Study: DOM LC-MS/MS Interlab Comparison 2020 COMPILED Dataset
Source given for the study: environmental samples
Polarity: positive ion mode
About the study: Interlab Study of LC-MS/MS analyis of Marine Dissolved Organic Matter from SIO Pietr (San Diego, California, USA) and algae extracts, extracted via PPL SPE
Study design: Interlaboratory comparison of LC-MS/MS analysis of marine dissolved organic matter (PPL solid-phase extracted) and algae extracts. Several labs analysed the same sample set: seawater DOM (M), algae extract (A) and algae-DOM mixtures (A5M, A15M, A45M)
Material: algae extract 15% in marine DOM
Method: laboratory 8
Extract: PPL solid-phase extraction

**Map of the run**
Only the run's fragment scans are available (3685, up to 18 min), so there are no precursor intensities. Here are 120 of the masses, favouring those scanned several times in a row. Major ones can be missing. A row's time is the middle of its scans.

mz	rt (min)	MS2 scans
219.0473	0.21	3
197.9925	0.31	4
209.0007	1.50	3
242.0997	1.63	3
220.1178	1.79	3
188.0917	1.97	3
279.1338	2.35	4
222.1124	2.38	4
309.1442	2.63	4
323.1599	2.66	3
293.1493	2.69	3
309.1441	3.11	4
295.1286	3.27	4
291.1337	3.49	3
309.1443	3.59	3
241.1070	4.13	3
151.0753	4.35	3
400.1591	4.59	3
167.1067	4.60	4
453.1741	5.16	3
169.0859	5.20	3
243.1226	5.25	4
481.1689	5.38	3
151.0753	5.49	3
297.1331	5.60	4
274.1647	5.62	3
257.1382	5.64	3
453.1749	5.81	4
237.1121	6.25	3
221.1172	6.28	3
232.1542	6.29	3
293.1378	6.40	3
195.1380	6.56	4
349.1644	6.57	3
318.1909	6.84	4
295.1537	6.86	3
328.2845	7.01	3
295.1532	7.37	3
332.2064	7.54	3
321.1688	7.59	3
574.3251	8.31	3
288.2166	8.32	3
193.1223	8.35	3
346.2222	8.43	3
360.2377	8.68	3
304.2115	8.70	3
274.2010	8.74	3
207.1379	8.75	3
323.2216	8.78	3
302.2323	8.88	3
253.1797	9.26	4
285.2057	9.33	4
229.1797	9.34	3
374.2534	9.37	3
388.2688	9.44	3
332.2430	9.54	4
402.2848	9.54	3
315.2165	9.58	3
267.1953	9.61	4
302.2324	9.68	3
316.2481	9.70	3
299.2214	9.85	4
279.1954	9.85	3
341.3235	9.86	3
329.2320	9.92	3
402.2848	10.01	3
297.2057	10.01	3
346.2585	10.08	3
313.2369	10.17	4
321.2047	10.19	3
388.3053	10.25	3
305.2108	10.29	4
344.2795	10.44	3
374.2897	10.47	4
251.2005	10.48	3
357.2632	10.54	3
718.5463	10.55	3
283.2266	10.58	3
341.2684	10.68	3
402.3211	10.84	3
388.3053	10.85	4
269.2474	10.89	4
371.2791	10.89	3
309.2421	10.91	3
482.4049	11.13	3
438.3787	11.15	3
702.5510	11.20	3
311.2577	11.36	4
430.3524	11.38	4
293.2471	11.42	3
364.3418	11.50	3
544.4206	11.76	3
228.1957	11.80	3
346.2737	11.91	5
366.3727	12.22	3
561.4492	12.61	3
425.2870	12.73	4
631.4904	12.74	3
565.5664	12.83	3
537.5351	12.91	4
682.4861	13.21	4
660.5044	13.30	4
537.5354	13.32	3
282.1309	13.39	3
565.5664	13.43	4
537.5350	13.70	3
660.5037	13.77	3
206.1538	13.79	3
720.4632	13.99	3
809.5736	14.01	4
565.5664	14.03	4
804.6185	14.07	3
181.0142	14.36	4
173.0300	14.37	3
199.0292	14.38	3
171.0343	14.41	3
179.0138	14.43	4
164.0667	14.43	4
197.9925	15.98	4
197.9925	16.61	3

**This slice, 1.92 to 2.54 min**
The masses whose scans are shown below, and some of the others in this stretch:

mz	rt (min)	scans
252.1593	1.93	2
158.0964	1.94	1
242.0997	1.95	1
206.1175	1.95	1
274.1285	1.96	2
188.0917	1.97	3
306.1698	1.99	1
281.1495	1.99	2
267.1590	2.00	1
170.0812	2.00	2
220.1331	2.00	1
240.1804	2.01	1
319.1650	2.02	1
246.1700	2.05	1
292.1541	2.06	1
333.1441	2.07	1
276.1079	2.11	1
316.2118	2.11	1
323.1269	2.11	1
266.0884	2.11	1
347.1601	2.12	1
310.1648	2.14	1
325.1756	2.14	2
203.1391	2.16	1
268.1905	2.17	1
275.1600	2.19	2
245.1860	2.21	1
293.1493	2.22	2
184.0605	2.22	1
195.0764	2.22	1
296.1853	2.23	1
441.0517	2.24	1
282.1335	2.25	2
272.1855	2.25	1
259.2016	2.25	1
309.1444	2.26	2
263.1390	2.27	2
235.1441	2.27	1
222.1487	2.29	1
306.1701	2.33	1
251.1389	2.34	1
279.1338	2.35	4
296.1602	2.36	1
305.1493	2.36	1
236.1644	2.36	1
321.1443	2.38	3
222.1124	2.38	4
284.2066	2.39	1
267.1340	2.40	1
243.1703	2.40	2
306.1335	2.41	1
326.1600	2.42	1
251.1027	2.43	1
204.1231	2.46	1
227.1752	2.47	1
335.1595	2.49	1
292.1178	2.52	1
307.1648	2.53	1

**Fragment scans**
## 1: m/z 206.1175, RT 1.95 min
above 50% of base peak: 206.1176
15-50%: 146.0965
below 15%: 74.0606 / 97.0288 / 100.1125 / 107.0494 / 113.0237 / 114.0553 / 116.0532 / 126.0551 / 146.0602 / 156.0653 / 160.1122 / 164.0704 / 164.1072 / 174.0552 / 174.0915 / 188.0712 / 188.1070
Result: Ion formula C12H16NO2+; adduct and structure open.
Annotated peaks: 74.0606 = C3H8NO+; 97.0288 = C5H5O2+; 107.0494 = C7H7O+ loss of C5H9NO; 114.0553 = C5H8NO2+ loss of C7H8; 126.0551 = C6H8NO2+ loss of C6H8; 146.0602 = C9H8NO+ loss of C3H8O; 146.0965 = C10H12N+ loss of C2H4O2; 160.1122 = C11H14N+ loss of CH2O2; 164.0704 = C9H10NO2+ loss of C3H6; 164.1072 = C10H14NO+ loss of C2H2O; 174.0915 = C11H12NO+ loss of CH4O; 188.1070 = C12H14NO+ loss of H2O; 206.1176 = precursor

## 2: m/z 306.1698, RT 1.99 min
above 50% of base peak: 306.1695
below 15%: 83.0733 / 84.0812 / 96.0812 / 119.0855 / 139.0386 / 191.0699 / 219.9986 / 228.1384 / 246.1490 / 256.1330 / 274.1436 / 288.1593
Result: Likely formula C17H23NO4 ([M+H]+, ion C17H24NO4+).
Structure candidates for C17H23NO4 [M+H]+, most likely first: COC1CC=C2CCN3CCCC4(O)COC(=O)C=C4C23C1: 19%; other: 81%
Annotated peaks: 84.0812 = C5H10N+; 96.0812 = C6H10N+; 119.0855 = C9H11+; 139.0386 = C7H7O3+; 191.0699 = C11H11O3+; 228.1384 = C15H18NO+ loss of C2H6O3; 246.1490 = C15H20NO2+ loss of C2H4O2; 256.1330 = C16H18NO2+; 274.1436 = C16H20NO3+ loss of CH4O; 288.1593 = C17H22NO3+ loss of H2O; 306.1695 = precursor

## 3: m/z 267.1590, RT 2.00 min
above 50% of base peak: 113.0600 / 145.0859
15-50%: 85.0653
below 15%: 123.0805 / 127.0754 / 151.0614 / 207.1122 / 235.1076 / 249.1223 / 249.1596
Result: Ion formula C15H23O4+; adduct and structure open.
Annotated peaks: 85.0653 = C5H9O+; 113.0600 = C6H9O2+; 123.0805 = C8H11O+; 127.0754 = C7H11O2+; 145.0859 = C7H13O3+

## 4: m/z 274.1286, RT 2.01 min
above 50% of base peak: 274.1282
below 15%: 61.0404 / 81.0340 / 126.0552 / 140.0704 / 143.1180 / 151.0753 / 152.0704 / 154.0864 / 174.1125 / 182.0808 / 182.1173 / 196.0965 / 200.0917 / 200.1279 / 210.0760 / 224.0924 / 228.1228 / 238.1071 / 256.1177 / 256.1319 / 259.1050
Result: Likely formula C12H19NO6 ([M+H]+, ion C12H20NO6+).
Annotated peaks: 81.0340 = C5H5O+; 126.0552 = C6H8NO2+; 140.0704 = C7H10NO2+; 151.0753 = C9H11O2+; 152.0704 = C8H10NO2+; 154.0864 = C8H12NO2+; 174.1125 = C8H16NO3+; 182.0808 = C9H12NO3+ loss of C3H8O3; 182.1173 = C10H16NO2+ loss of C2H4O4; 196.0965 = C10H14NO3+ loss of C2H6O3; 200.0917 = C9H14NO4+ loss of C3H6O2; 200.1279 = C10H18NO3+ loss of C2H2O3; 210.0760 = C10H12NO4+; 224.0924 = C11H14NO4+; 228.1228 = C11H18NO4+ loss of CH2O2; 238.1071 = C12H16NO4+ loss of 2 H2O; 256.1177 = C12H18NO5+ loss of H2O; 259.1050 = C11H17NO6+•; 274.1282 = precursor

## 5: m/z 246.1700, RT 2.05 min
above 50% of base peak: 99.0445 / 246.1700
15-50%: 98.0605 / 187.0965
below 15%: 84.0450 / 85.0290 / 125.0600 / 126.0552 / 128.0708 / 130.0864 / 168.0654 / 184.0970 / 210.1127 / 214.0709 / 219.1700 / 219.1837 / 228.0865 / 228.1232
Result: Ion formula C12H24NO4+; adduct and structure open.
Annotated peaks: 84.0450 = C4H6NO+; 85.0290 = C4H5O2+; 98.0605 = C5H8NO+; 99.0445 = C5H7O2+; 125.0600 = C7H9O2+; 126.0552 = C6H8NO2+; 128.0708 = C6H10NO2+; 130.0864 = C6H12NO2+; 184.0970 = C9H14NO3+; 187.0965 = C9H15O4+ loss of C3H9N; 246.1700 = precursor

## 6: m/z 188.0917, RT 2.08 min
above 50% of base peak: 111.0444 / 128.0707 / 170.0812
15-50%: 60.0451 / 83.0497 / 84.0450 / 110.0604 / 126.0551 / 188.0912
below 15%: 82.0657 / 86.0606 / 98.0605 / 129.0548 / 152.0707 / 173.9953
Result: Ion formula C8H14NO4+; adduct and structure open. May be an in-source fragment.
Annotated peaks: 60.0451 = C2H6NO+; 82.0657 = C5H8N+; 83.0497 = C5H7O+; 84.0450 = C4H6NO+; 86.0606 = C4H8NO+; 98.0605 = C5H8NO+ loss of C3H6O3; 110.0604 = C6H8NO+ loss of C2H6O3; 111.0444 = C6H7O2+ loss of C2H7NO2; 126.0551 = C6H8NO2+ loss of C2H6O2; 128.0707 = C6H10NO2+ loss of C2H4O2; 129.0548 = C6H9O3+ loss of C2H5NO; 152.0707 = C8H10NO2+ loss of 2 H2O; 170.0812 = C8H12NO3+ loss of H2O; 188.0912 = precursor

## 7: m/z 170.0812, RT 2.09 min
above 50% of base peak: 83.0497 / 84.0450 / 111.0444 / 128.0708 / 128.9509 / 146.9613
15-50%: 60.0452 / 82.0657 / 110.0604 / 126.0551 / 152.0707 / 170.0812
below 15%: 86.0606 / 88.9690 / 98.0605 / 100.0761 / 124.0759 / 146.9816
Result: Ion formula C8H12NO3+; adduct and structure open. May be an in-source fragment.
Annotated peaks: 60.0452 = C2H6NO+; 82.0657 = C5H8N+ loss of C3H4O3; 83.0497 = C5H7O+ loss of C3H5NO2; 84.0450 = C4H6NO+ loss of C4H6O2; 86.0606 = C4H8NO+ loss of C4H4O2; 98.0605 = C5H8NO+ loss of C3H4O2; 100.0761 = C5H10NO+ loss of C3H2O2; 110.0604 = C6H8NO+ loss of C2H4O2; 111.0444 = C6H7O2+ loss of C2H5NO; 124.0759 = C7H10NO+ loss of CH2O2; 126.0551 = C6H8NO2+ loss of C2H4O; 128.0708 = C6H10NO2+ loss of C2H2O; 152.0707 = C8H10NO2+ loss of H2O; 170.0812 = precursor

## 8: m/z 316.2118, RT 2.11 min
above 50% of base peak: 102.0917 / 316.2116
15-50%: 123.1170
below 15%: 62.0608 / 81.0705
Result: Likely formula C16H29NO5 ([M+H]+, ion C16H30NO5+). Likely class: Fatty Acyls.
Structure candidates for C16H29NO5 [M+H]+, most likely first: COC(=O)CCC(=O)OCCN1C(C)(C)CC(O)CC1(C)C: 6%; CC1(C)CC(OC(=O)CCCC(=O)O)CC(C)(C)N1CCO (in silico): 3%; COC(=O)CCC(=O)OC1CC(C)(C)N(CCO)C(C)(C)C1 (in silico): 3%; other: 88%
Annotated peaks: 62.0608 = C2H8NO+; 81.0705 = C6H9+; 102.0917 = C5H12NO+; 123.1170 = C9H15+; 316.2116 = precursor

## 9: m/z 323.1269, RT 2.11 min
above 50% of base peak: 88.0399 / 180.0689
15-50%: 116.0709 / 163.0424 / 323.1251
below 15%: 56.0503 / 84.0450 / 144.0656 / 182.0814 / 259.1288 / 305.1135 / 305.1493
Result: Likely formula C12H22N2O6S ([M+H]+, ion C12H23N2O6S+).
Structure candidates for C12H22N2O6S [M+H]+, most likely first: COC(=O)C(N)CCC(=O)NC(CC[S+](C)[O-])C(=O)OC (in silico): 12%; other: 88%
Annotated peaks: 56.0503 = C3H6N+; 84.0450 = C4H6NO+; 88.0399 = C3H6NO2+; 116.0709 = C5H10NO2+; 144.0656 = C6H10NO3+; 163.0424 = C6H11O3S+; 180.0689 = C6H14NO3S+; 182.0814 = C9H12NO3+; 259.1288 = C11H19N2O5+ loss of CH4OS; 323.1251 = precursor

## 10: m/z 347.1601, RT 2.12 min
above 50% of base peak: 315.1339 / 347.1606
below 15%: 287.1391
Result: Likely formula C18H22N2O5 ([M+H]+, ion C18H23N2O5+).
Annotated peaks: 287.1391 = C16H19N2O3+ loss of C2H4O2; 315.1339 = C17H19N2O4+ loss of CH4O; 347.1606 = precursor

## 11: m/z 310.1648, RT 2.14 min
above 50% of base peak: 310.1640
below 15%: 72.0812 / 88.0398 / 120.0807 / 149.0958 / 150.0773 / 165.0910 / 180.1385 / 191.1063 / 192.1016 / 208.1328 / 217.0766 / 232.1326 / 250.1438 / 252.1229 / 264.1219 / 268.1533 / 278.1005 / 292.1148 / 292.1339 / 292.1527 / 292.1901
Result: Ion formula C16H24NO5+; adduct and structure open.
Annotated peaks: 72.0812 = C4H10N+; 88.0398 = C3H6NO2+; 120.0807 = C8H10N+; 149.0958 = C10H13O+; 150.0773 = C5H12NO4+; 165.0910 = C10H13O2+; 180.1385 = C11H18NO+; 191.1063 = C12H15O2+; 192.1016 = C11H14NO2+; 208.1328 = C12H18NO2+; 250.1438 = C14H20NO3+ loss of C2H4O2; 252.1229 = C13H18NO4+ loss of C3H6O; 310.1640 = precursor

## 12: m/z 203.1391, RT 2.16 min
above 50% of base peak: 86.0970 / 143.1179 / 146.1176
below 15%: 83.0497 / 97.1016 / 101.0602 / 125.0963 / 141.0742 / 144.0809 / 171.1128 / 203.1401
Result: Tentatively methyl (2S)-2-[(2-aminoacetyl)amino]-4-methylpentanoate, COC(=O)C(CC(C)C)NC(=O)CN or a related isomer (C9H18N2O3, [M+H]+).
Structure candidates for C9H18N2O3 [M+H]+, most likely first: methyl (2S)-2-[(2-aminoacetyl)amino]-4-methylpentanoate, COC(=O)C(CC(C)C)NC(=O)CN: 37%; methyl (2S,3S)-2-[(2-aminoacetyl)amino]-3-methylpentanoate, CCC(C)C(NC(=O)CN)C(=O)OC: 3%; other: 60%
Annotated peaks: 83.0497 = C5H7O+; 86.0970 = C5H12N+; 97.1016 = C7H13+; 101.0602 = C5H9O2+; 125.0963 = C8H13O+ loss of CH6N2O2; 143.1179 = C7H15N2O+ loss of C2H4O2; 146.1176 = C7H16NO2+ loss of C2H3NO; 171.1128 = C8H15N2O2+ loss of CH4O; 203.1401 = precursor

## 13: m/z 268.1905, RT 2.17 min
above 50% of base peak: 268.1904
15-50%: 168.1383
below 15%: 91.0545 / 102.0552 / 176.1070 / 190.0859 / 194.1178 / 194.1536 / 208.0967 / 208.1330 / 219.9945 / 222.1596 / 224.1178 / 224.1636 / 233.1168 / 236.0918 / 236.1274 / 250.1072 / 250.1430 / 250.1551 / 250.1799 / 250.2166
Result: Ion formula C15H26NO3+; adduct and structure open.
Annotated peaks: 91.0545 = C7H7+; 102.0552 = C4H8NO2+; 168.1383 = C10H18NO+; 194.1178 = C11H16NO2+ loss of C4H10O; 194.1536 = C12H20NO+ loss of C3H6O2; 208.1330 = C12H18NO2+ loss of C3H8O; 250.1799 = C15H24NO2+ loss of H2O; 268.1904 = precursor

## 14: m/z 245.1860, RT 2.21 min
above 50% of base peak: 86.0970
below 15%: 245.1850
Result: Likely formula C12H24N2O3 ([M+H]+, ion C12H25N2O3+). Likely class: Carboxylic acids and derivatives.
Structure candidates for C12H24N2O3 [M+H]+, most likely first: Isoleucylisoleucine, CCC(C)C(N)C(=O)NC(C(=O)O)C(C)CC: 6%; Leucylleucine, CC(C)CC(N)C(=O)NC(CC(C)C)C(=O)O: 5%; H-Leu-Ile-OH, CCC(C)C(NC(=O)C(N)CC(C)C)C(=O)O: 5%; H-Ile-Leu-OH, CCC(C)C(N)C(=O)NC(CC(C)C)C(=O)O: 4%; other: 80%
Annotated peaks: 86.0970 = C5H12N+; 245.1850 = precursor

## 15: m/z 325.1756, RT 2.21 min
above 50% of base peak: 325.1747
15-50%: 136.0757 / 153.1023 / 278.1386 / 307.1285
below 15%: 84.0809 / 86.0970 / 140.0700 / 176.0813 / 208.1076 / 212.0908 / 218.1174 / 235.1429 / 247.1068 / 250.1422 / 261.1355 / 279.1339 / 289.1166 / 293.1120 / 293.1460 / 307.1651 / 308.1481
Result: Tentative composition C16H25N2O5+.
Annotated peaks: 84.0809 = C5H10N+; 86.0970 = C5H12N+; 136.0757 = C8H10NO+; 140.0700 = C7H10NO2+; 153.1023 = C8H13N2O+; 218.1174 = C13H16NO2+; 278.1386 = C15H20NO4+ loss of CH5NO; 279.1339 = C14H19N2O4+ loss of C2H6O; 307.1651 = C16H23N2O4+ loss of H2O; 325.1747 = precursor

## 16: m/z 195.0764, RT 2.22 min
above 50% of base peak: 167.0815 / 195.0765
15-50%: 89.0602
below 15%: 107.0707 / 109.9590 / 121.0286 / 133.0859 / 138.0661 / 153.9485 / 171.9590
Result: Likely formula C9H10N2O3 ([M+H]+, ion C9H11N2O3+).
Annotated peaks: 121.0286 = C7H5O2+ loss of C2H6N2O; 167.0815 = C8H11N2O2+ loss of CO; 195.0765 = precursor

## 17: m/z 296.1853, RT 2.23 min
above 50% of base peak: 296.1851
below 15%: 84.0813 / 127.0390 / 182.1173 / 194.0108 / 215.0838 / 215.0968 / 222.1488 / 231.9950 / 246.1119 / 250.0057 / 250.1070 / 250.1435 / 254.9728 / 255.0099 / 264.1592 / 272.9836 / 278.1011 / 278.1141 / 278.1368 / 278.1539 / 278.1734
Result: Tentative composition C16H26NO4+.

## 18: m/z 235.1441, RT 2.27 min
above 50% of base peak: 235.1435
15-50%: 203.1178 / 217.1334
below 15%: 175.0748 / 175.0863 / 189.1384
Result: Ion formula C13H19N2O2+; adduct and structure open.
Annotated peaks: 175.0748 = C11H11O2+ loss of C2H8N2; 175.0863 = C10H11N2O+ loss of C3H8O; 189.1384 = C12H17N2+ loss of CH2O2; 203.1178 = C12H15N2O+ loss of CH4O; 217.1334 = C13H17N2O+ loss of H2O; 235.1435 = precursor

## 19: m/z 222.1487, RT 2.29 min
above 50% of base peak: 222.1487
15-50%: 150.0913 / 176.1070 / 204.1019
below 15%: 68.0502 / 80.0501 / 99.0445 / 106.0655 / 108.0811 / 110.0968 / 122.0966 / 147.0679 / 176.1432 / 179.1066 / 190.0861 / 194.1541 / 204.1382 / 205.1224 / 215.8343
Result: Ion formula C13H20NO2+; adduct and structure open.
Annotated peaks: 68.0502 = C4H6N+; 80.0501 = C5H6N+; 99.0445 = C5H7O2+; 106.0655 = C7H8N+; 108.0811 = C7H10N+; 110.0968 = C7H12N+; 122.0966 = C8H12N+; 150.0913 = C9H12NO+ loss of C4H8O; 176.1070 = C11H14NO+ loss of C2H6O; 176.1432 = C12H18N+ loss of CH2O2; 179.1066 = C11H15O2+ loss of C2H5N; 194.1541 = C12H20NO+ loss of CO; 204.1382 = C13H18NO+ loss of H2O; 205.1224 = C13H17O2+ loss of NH3; 222.1487 = precursor

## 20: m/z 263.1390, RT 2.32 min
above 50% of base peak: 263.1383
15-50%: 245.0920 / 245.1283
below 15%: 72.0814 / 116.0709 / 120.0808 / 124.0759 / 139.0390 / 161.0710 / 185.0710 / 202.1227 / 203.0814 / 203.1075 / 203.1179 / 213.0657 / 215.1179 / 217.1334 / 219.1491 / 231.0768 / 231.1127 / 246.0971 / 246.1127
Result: Likely formula C14H18N2O3 ([M+H]+, ion C14H19N2O3+). Likely class: Carboxylic acids and derivatives.
Annotated peaks: 72.0814 = C4H10N+; 116.0709 = C5H10NO2+; 120.0808 = C8H10N+; 124.0759 = C7H10NO+; 139.0390 = C7H7O3+; 161.0710 = C9H9N2O+; 185.0710 = C11H9N2O+; 202.1227 = C13H16NO+ loss of CH3NO2; 203.0814 = C11H11N2O2+ loss of C3H8O; 203.1075 = C13H15O2+ loss of CH4N2O; 203.1179 = C12H15N2O+ loss of C2H4O2; 215.1179 = C13H15N2O+ loss of CH4O2; 217.1334 = C13H17N2O+ loss of CH2O2; 219.1491 = C13H19N2O+ loss of CO2; 231.1127 = C13H15N2O2+ loss of CH4O; 245.1283 = C14H17N2O2+ loss of H2O; 246.1127 = C14H16NO3+ loss of NH3; 263.1383 = precursor

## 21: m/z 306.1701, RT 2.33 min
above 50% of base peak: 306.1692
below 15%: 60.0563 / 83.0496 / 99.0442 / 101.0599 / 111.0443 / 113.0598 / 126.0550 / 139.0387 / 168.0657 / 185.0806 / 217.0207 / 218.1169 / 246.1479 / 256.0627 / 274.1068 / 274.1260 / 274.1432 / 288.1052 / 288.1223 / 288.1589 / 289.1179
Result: Tentative composition C17H24NO4+.

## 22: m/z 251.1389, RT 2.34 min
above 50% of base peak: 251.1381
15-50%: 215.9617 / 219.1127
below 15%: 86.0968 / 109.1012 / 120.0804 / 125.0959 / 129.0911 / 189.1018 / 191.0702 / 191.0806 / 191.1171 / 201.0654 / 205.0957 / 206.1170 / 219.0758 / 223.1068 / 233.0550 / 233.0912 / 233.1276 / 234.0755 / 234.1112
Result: Tentative composition C13H19N2O3+.

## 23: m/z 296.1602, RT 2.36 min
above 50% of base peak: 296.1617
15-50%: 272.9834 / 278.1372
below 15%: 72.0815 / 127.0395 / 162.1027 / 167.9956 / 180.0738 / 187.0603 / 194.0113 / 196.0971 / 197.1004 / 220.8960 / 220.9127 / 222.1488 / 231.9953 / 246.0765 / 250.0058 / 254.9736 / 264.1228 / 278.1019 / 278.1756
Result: Tentative composition C14H22N3O4+. This ion alone may not settle the call.

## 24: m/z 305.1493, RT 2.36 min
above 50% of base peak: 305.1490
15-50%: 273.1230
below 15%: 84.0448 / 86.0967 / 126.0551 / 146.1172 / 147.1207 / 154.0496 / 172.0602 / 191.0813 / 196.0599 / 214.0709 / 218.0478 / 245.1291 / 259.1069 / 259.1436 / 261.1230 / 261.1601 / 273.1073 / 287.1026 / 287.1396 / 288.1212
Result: Likely formula C16H20N2O4 ([M+H]+, ion C16H21N2O4+).
Annotated peaks: 84.0448 = C4H6NO+; 86.0967 = C5H12N+; 126.0551 = C6H8NO2+; 146.1172 = C7H16NO2+; 154.0496 = C7H8NO3+; 172.0602 = C7H10NO4+; 191.0813 = C10H11N2O2+; 196.0599 = C9H10NO4+; 245.1291 = C14H17N2O2+ loss of C2H4O2; 261.1230 = C14H17N2O3+ loss of C2H4O; 261.1601 = C15H21N2O2+ loss of CO2; 273.1230 = C15H17N2O3+ loss of CH4O; 287.1396 = C16H19N2O3+ loss of H2O; 305.1490 = precursor

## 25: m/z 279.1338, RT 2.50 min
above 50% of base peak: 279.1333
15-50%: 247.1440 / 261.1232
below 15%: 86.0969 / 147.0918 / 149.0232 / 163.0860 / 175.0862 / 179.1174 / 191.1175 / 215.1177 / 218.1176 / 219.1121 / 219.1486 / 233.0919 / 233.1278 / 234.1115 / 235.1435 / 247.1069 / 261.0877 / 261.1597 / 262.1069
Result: Tentative composition C14H19N2O4+.

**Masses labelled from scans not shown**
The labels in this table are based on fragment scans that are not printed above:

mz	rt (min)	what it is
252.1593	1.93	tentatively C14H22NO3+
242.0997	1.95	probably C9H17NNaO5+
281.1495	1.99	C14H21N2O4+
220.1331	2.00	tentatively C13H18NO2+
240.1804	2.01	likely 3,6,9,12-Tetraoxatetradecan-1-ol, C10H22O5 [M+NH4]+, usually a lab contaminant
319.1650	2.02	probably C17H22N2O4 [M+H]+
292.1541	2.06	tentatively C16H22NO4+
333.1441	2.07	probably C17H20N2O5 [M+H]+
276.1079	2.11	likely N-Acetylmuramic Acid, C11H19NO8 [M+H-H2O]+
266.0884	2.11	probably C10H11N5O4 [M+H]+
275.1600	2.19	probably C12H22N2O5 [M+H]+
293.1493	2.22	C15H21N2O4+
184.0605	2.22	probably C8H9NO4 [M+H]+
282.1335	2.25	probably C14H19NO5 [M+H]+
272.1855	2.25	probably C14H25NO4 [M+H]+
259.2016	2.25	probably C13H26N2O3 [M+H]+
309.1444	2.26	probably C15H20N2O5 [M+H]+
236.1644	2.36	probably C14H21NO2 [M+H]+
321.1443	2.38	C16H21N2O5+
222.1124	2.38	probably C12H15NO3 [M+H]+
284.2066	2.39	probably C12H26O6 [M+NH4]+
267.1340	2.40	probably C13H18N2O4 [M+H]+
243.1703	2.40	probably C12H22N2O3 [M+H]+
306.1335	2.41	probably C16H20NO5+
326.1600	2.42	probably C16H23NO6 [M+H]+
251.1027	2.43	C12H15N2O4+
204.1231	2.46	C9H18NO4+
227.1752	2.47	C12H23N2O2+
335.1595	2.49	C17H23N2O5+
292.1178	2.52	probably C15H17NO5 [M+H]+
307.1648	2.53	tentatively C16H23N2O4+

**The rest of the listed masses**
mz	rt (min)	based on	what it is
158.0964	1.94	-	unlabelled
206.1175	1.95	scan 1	C12H16NO2+
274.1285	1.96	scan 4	probably C12H19NO6 [M+H]+
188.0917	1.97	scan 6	C8H14NO4+
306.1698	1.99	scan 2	probably C17H23NO4 [M+H]+
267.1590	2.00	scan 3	C15H23O4+
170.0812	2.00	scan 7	C8H12NO3+
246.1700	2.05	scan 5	C12H24NO4+
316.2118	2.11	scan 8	probably C16H29NO5 [M+H]+
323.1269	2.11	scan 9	probably C12H22N2O6S [M+H]+
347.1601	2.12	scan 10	probably C18H22N2O5 [M+H]+
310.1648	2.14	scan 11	C16H24NO5+
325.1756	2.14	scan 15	tentatively C16H25N2O5+
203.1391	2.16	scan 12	tentatively methyl (2S)-2-[(2-aminoacetyl)amino]-4-methylpentanoate or an isomer, C9H18N2O3 [M+H]+
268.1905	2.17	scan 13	C15H26NO3+
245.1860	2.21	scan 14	probably C12H24N2O3 [M+H]+
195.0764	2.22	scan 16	probably C9H10N2O3 [M+H]+
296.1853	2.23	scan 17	tentatively C16H26NO4+
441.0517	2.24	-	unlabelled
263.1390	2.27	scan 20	probably C14H18N2O3 [M+H]+
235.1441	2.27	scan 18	C13H19N2O2+
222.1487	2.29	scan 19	C13H20NO2+
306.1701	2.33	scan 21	tentatively C17H24NO4+
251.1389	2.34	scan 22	tentatively C13H19N2O3+
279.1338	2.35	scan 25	tentatively C14H19N2O4+
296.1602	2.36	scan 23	tentatively C14H22N3O4+
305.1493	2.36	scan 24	probably C16H20N2O4 [M+H]+